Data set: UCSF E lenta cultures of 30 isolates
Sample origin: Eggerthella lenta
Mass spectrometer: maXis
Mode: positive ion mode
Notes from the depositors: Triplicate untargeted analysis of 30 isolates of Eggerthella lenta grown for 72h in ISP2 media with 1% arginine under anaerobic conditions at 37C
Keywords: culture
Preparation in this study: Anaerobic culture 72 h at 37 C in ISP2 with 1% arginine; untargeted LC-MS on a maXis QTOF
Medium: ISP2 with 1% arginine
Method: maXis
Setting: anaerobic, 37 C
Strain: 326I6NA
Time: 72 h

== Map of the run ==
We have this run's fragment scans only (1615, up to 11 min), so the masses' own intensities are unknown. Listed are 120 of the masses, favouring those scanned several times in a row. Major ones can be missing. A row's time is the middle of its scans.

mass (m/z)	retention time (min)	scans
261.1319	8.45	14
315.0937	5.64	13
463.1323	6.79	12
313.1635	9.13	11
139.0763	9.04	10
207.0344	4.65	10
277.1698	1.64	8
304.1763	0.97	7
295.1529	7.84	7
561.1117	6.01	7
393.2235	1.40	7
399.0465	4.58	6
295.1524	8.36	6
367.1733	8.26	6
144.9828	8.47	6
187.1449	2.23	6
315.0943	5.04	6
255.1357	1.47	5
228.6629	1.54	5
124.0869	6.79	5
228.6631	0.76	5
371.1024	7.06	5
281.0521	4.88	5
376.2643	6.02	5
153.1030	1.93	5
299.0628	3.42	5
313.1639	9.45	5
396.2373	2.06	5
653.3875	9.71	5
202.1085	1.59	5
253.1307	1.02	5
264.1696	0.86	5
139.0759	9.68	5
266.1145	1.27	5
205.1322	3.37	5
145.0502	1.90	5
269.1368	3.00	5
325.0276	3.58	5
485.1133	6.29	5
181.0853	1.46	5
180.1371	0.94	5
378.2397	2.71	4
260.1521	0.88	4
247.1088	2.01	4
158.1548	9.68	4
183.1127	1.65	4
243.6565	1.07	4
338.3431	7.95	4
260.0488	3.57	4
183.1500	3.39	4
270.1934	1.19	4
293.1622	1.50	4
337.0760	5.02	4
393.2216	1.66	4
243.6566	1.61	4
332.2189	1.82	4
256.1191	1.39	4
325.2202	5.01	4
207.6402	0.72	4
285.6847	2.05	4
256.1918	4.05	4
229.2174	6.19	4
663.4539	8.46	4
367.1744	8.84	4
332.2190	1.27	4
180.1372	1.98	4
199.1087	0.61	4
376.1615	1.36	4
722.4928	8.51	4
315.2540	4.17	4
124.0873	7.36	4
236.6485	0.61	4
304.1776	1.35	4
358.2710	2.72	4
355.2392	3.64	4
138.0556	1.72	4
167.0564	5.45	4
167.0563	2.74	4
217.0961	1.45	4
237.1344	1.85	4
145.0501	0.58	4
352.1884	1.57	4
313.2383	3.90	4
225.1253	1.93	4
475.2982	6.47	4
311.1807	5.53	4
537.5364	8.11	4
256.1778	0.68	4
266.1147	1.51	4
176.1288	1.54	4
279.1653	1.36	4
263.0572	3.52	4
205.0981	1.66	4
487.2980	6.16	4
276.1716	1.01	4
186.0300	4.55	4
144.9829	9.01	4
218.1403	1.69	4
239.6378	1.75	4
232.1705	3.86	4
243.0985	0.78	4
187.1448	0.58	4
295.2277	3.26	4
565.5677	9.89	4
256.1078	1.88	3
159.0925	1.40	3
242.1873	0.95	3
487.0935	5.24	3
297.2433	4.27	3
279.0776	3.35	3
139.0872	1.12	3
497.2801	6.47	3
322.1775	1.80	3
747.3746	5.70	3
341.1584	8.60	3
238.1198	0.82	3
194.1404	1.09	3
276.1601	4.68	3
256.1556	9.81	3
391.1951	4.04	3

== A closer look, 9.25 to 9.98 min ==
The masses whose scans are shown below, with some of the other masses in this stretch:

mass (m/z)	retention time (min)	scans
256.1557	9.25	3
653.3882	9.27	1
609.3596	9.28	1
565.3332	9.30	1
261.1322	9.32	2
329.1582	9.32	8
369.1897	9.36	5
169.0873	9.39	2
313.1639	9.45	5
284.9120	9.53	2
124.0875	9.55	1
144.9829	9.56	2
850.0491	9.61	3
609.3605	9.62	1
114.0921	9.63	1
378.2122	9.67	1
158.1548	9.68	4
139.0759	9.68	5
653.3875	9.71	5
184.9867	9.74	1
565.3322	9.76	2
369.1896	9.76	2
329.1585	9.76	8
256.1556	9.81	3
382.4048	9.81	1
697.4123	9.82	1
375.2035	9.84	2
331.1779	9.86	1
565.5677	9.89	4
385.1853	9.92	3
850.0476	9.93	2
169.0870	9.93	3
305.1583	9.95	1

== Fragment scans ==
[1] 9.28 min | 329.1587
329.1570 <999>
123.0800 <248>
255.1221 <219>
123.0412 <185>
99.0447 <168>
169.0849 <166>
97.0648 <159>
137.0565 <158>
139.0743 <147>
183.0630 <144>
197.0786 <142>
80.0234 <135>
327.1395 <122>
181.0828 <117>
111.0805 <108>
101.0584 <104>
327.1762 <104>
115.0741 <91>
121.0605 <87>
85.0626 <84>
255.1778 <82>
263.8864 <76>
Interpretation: Tentative composition C14H26NaO7+. Another ion of the same compound would help confirm this.

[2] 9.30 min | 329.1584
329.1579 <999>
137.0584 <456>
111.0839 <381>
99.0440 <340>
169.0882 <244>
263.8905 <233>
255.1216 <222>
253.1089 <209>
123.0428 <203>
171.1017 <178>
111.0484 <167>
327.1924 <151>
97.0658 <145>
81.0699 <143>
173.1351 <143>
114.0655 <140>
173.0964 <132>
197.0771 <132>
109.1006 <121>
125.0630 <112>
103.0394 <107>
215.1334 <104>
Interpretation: Tentative composition C14H26NaO7+. Another ion of the same compound would help confirm this.

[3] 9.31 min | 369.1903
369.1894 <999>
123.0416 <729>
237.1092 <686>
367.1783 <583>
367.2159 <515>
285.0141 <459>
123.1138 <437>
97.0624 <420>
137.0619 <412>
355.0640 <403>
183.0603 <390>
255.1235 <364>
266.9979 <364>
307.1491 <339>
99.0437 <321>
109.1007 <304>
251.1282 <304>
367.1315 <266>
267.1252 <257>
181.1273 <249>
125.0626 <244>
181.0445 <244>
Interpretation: Tentative composition C19H29O7+. This scan alone may not settle the call. Much of the strong signal is not assigned to this ion.

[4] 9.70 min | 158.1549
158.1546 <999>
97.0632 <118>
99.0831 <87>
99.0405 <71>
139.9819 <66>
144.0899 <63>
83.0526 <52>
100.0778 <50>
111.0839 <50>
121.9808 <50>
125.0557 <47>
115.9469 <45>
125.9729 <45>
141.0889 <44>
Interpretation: Tentative composition C9H20NO+. This scan alone may not settle the call.

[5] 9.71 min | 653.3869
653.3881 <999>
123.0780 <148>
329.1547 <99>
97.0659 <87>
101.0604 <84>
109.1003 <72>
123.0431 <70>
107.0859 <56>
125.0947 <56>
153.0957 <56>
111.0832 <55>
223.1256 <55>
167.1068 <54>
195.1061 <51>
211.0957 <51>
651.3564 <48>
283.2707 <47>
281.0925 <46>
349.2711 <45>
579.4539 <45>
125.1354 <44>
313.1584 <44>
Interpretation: Small ions: 107.0859 C8H11+, 101.0604 C5H9O2+, 97.0659 C6H9O+. No formula scored well. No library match.

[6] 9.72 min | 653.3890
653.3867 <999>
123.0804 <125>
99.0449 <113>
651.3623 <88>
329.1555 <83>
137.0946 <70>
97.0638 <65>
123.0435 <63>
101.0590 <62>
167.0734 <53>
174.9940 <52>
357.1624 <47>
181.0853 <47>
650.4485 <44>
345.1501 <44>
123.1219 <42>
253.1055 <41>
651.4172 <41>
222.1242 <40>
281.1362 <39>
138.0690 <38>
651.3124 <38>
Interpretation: Small ions: 99.0449 C5H7O2+. No formula scored well. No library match.

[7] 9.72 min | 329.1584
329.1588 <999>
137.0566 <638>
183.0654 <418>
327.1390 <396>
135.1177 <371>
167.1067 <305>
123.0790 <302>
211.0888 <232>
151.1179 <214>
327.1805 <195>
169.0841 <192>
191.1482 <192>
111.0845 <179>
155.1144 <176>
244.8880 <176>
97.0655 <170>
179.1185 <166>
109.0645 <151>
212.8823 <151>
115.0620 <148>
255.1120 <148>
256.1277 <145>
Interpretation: Tentative composition C14H26NaO7+. Another ion of the same compound would help confirm this.

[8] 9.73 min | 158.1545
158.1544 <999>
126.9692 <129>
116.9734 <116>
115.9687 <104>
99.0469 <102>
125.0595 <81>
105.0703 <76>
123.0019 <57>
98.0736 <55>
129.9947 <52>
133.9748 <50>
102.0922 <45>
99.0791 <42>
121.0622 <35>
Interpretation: Tentative composition C9H20NO+. This scan alone may not settle the call.

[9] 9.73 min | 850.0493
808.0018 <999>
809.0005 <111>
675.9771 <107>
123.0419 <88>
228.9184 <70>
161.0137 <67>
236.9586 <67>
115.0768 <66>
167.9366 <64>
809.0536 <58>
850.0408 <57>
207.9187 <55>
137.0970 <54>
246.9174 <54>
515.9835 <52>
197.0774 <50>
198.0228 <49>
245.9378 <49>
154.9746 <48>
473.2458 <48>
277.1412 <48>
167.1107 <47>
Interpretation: Neutral losses: C3H6 to 808.0018. Small ions: 137.0970 C9H13O+. No formula scored well. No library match.

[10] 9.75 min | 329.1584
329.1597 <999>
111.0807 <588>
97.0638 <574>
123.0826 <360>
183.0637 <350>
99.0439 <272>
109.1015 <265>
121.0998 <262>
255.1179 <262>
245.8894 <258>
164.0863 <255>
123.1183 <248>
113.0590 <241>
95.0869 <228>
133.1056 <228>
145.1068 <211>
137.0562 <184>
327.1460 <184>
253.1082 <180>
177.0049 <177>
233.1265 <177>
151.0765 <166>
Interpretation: Small ions: 151.0765 C9H11O2+, 109.1015 C8H13+. No formula scored well. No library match.

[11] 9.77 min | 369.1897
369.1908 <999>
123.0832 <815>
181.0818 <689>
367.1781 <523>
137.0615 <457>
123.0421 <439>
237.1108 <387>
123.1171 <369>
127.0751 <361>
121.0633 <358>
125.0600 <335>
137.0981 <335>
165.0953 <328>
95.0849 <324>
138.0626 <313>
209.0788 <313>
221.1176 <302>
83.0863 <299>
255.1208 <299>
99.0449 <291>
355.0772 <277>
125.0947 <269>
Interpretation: Tentative composition C19H29O7+. The call may need more than this one scan.

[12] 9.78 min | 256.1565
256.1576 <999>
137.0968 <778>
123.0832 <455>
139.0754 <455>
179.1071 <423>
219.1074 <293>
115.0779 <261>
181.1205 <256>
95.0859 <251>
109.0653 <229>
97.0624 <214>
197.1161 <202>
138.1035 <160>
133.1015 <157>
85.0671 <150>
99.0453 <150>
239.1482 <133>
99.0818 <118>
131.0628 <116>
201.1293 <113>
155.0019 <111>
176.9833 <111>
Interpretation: Small ions: 137.0968 C9H13O+, 133.1015 C10H13+, 109.0653 C7H9O+, 95.0859 C7H11+. No formula scored well. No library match.

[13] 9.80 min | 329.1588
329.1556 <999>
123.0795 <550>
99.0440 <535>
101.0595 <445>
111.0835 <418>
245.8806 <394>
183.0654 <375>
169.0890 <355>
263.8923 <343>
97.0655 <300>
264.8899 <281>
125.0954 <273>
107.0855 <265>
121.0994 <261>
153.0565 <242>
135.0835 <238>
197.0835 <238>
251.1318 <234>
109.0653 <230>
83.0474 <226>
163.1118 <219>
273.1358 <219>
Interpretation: Tentative composition C14H26NaO7+. Another ion of the same compound would help confirm this. Much of the strong signal is not assigned to this ion.

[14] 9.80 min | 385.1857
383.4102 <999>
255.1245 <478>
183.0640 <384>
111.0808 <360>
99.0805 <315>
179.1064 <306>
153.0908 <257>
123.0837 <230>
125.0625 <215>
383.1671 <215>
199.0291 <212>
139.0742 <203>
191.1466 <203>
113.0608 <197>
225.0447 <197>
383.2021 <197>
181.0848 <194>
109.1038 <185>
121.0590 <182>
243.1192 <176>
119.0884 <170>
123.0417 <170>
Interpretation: Tentative composition C19H29O8+. Much of the strong signal is not assigned to this ion.

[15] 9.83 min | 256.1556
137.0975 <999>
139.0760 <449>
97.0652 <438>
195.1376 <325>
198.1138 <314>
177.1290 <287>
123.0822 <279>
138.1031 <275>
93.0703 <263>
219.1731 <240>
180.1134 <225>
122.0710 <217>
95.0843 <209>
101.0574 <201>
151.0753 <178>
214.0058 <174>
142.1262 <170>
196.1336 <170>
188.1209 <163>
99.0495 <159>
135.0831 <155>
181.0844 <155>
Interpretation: Neutral losses: C2H4O2 to 196.1336. Small ions: 122.0710 C6H8N3+, 97.0652 C6H9O+, 93.0703 C7H9+. No formula scored well. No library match.

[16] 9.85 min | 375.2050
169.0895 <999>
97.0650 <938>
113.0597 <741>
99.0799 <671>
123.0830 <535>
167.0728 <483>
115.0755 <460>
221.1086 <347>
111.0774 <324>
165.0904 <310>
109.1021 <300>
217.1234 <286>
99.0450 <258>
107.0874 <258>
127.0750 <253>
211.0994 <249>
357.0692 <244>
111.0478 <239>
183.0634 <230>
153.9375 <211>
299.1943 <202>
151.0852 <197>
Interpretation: Small ions: 109.1021 C8H13+, 99.0450 C5H7O2+. No formula scored well. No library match.

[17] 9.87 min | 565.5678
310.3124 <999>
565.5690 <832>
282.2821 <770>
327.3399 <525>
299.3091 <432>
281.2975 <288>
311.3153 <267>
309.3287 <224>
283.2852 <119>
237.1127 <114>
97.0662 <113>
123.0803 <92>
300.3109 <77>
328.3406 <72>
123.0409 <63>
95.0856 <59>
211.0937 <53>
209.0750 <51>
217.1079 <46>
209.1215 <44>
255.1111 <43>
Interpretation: Tentative composition C36H73N2O2+. This scan alone may not settle the call.

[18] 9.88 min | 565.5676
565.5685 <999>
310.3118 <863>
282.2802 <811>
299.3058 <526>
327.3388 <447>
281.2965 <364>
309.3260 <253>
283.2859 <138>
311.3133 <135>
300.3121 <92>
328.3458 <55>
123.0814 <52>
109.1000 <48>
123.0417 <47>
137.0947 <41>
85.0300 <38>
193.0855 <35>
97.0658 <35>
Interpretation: Likely N-[2-(hexadecanoylamino)ethyl]octadecanamide, CCCCCCCCCCCCCCCCCC(=O)NCCNC(=O)CCCCCCCCCCCCCCC or a close isomer (C36H72N2O2, [M+H]+).
Peaks: 97.0658 C6H9O+; 123.0814 C8H11O+; 281.2965 C18H37N2+; 282.2802 C18H36NO+; 299.3058 C18H39N2O+; 309.3260 C20H41N2+; 310.3118 C20H40NO+; 327.3388 C20H43N2O+; 565.5685 C36H73N2O2+ precursor

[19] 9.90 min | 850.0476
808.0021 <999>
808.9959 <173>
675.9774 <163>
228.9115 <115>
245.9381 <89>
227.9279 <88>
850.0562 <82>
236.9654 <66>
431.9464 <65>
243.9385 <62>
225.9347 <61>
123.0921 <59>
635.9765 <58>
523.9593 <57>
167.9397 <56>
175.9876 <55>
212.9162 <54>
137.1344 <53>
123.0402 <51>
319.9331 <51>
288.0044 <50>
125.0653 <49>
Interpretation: Neutral losses: C3H6 to 808.0021. Small ions: 123.0921 C7H11N2+. No formula scored well. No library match.

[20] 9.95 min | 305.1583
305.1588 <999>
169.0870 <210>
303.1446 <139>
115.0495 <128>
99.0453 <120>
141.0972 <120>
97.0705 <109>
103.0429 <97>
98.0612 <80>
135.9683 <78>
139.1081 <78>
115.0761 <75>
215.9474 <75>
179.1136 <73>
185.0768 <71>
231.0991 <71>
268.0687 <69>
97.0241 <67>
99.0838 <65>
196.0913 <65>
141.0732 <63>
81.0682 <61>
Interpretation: Small ions: 115.0761 C6H11O2+, 115.0495 C4H7N2O2+, 98.0612 C5H8NO+. No formula scored well. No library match.

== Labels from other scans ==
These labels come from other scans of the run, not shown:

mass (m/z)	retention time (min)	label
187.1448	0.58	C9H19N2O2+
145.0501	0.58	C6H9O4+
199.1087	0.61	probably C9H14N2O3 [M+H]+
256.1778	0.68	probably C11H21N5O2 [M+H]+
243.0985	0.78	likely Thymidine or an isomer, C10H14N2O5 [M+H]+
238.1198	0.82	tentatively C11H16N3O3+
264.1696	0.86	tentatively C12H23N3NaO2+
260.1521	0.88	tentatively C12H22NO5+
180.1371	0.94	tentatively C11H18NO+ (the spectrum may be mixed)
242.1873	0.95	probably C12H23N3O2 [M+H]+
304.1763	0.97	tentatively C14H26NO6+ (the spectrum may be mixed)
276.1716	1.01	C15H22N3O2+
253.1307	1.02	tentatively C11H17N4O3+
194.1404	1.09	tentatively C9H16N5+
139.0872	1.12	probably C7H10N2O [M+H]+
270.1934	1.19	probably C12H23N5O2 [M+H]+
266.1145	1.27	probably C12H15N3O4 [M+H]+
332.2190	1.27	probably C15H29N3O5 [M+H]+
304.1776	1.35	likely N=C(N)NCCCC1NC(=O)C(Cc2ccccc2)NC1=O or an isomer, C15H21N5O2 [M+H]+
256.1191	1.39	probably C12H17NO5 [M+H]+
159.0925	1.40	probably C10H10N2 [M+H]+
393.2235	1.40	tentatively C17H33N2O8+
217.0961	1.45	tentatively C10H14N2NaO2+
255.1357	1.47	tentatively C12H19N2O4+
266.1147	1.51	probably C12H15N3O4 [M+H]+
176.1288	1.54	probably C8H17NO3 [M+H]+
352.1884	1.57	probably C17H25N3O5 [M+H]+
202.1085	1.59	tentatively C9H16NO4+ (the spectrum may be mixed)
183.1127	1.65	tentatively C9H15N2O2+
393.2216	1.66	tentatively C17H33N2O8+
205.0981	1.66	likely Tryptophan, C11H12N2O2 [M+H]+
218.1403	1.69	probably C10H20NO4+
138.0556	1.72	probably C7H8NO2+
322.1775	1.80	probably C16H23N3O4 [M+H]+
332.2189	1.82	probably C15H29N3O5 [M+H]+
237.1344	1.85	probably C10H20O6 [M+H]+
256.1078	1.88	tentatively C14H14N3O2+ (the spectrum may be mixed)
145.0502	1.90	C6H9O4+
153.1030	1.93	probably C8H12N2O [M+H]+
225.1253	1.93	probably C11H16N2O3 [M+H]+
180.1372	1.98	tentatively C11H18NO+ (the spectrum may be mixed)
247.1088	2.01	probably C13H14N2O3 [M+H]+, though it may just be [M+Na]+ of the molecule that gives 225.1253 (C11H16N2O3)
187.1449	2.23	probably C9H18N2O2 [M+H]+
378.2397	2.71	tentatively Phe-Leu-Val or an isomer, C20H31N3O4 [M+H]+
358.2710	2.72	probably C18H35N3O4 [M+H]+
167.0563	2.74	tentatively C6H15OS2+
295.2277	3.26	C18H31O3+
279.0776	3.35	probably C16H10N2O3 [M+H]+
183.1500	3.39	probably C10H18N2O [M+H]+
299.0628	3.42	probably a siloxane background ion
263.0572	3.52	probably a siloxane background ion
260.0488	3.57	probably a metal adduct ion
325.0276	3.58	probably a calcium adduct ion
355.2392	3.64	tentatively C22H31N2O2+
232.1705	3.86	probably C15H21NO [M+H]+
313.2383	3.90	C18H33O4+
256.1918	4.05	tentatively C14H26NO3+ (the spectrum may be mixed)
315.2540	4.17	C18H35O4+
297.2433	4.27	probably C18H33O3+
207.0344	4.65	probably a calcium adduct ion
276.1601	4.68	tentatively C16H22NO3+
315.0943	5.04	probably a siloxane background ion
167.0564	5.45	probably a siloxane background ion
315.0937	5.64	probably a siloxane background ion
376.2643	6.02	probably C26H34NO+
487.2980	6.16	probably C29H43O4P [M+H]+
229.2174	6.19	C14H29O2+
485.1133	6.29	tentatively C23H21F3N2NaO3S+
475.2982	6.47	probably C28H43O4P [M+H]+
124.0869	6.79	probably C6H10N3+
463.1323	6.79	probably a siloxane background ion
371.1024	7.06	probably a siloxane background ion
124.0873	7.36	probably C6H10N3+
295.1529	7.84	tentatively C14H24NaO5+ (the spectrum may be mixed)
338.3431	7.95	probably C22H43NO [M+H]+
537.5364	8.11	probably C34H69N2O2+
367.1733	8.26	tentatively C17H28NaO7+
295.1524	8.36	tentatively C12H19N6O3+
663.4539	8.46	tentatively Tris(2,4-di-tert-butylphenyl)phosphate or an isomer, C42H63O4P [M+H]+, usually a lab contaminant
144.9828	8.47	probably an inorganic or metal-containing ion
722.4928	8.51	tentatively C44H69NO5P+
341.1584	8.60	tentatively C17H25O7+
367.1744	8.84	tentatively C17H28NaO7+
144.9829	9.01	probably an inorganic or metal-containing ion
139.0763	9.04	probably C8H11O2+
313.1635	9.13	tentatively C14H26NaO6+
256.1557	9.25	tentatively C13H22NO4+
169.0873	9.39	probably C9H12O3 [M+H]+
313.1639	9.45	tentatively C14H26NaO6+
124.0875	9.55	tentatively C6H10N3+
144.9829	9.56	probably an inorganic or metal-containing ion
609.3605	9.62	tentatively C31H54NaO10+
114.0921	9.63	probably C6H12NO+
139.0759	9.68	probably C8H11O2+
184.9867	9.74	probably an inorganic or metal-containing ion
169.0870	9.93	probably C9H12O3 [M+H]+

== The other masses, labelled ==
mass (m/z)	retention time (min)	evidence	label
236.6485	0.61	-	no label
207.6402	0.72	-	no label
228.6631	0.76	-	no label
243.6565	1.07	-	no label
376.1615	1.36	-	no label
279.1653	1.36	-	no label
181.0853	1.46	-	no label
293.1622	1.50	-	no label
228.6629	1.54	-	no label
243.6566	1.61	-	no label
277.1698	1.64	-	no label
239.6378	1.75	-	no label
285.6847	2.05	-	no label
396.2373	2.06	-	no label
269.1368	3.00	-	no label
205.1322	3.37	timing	probably [M+Na]+ of the molecule that gives 183.1500 (C10H18N2O)
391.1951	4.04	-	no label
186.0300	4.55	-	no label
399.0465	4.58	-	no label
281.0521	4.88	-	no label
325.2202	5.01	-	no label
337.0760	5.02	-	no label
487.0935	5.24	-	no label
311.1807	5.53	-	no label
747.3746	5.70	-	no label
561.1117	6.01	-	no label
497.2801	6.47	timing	probably [M+Na]+ of the molecule that gives 475.2982 (C28H43O4P)
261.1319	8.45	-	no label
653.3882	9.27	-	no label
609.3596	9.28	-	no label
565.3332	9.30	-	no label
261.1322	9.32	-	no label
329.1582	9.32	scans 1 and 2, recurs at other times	tentatively C14H26NaO7+ (perhaps background, or a peak's tail)
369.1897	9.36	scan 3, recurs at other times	tentatively C19H29O7+ (the spectrum may be mixed) (perhaps background, or a peak's tail)
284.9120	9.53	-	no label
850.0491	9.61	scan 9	no label
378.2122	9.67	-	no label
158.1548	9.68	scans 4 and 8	tentatively C9H20NO+
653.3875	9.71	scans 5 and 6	no label
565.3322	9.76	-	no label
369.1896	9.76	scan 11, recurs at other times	tentatively C19H29O7+ (perhaps background, or a peak's tail)
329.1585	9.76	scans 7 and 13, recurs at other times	tentatively C14H26NaO7+ (perhaps background, or a peak's tail)
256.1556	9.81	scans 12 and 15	no label
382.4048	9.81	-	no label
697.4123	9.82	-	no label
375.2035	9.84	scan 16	no label
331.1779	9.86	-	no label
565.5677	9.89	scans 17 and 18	likely N-[2-(hexadecanoylamino)ethyl]octadecanamide or an isomer, C36H72N2O2 [M+H]+, usually a lab contaminant
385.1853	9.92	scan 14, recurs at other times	tentatively C19H29O8+ (the spectrum may be mixed) (perhaps background, or a peak's tail)
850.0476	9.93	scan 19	no label
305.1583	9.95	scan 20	no label

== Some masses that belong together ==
- At 3.39 min, 2 masses probably come from one molecule, C10H18N2O: 183.1500 [M+H]+ and 205.1322 [M+Na]+.
- At 6.47 min, 2 masses probably come from one molecule, C28H43O4P: 475.2982 [M+H]+ and 497.2801 [M+Na]+.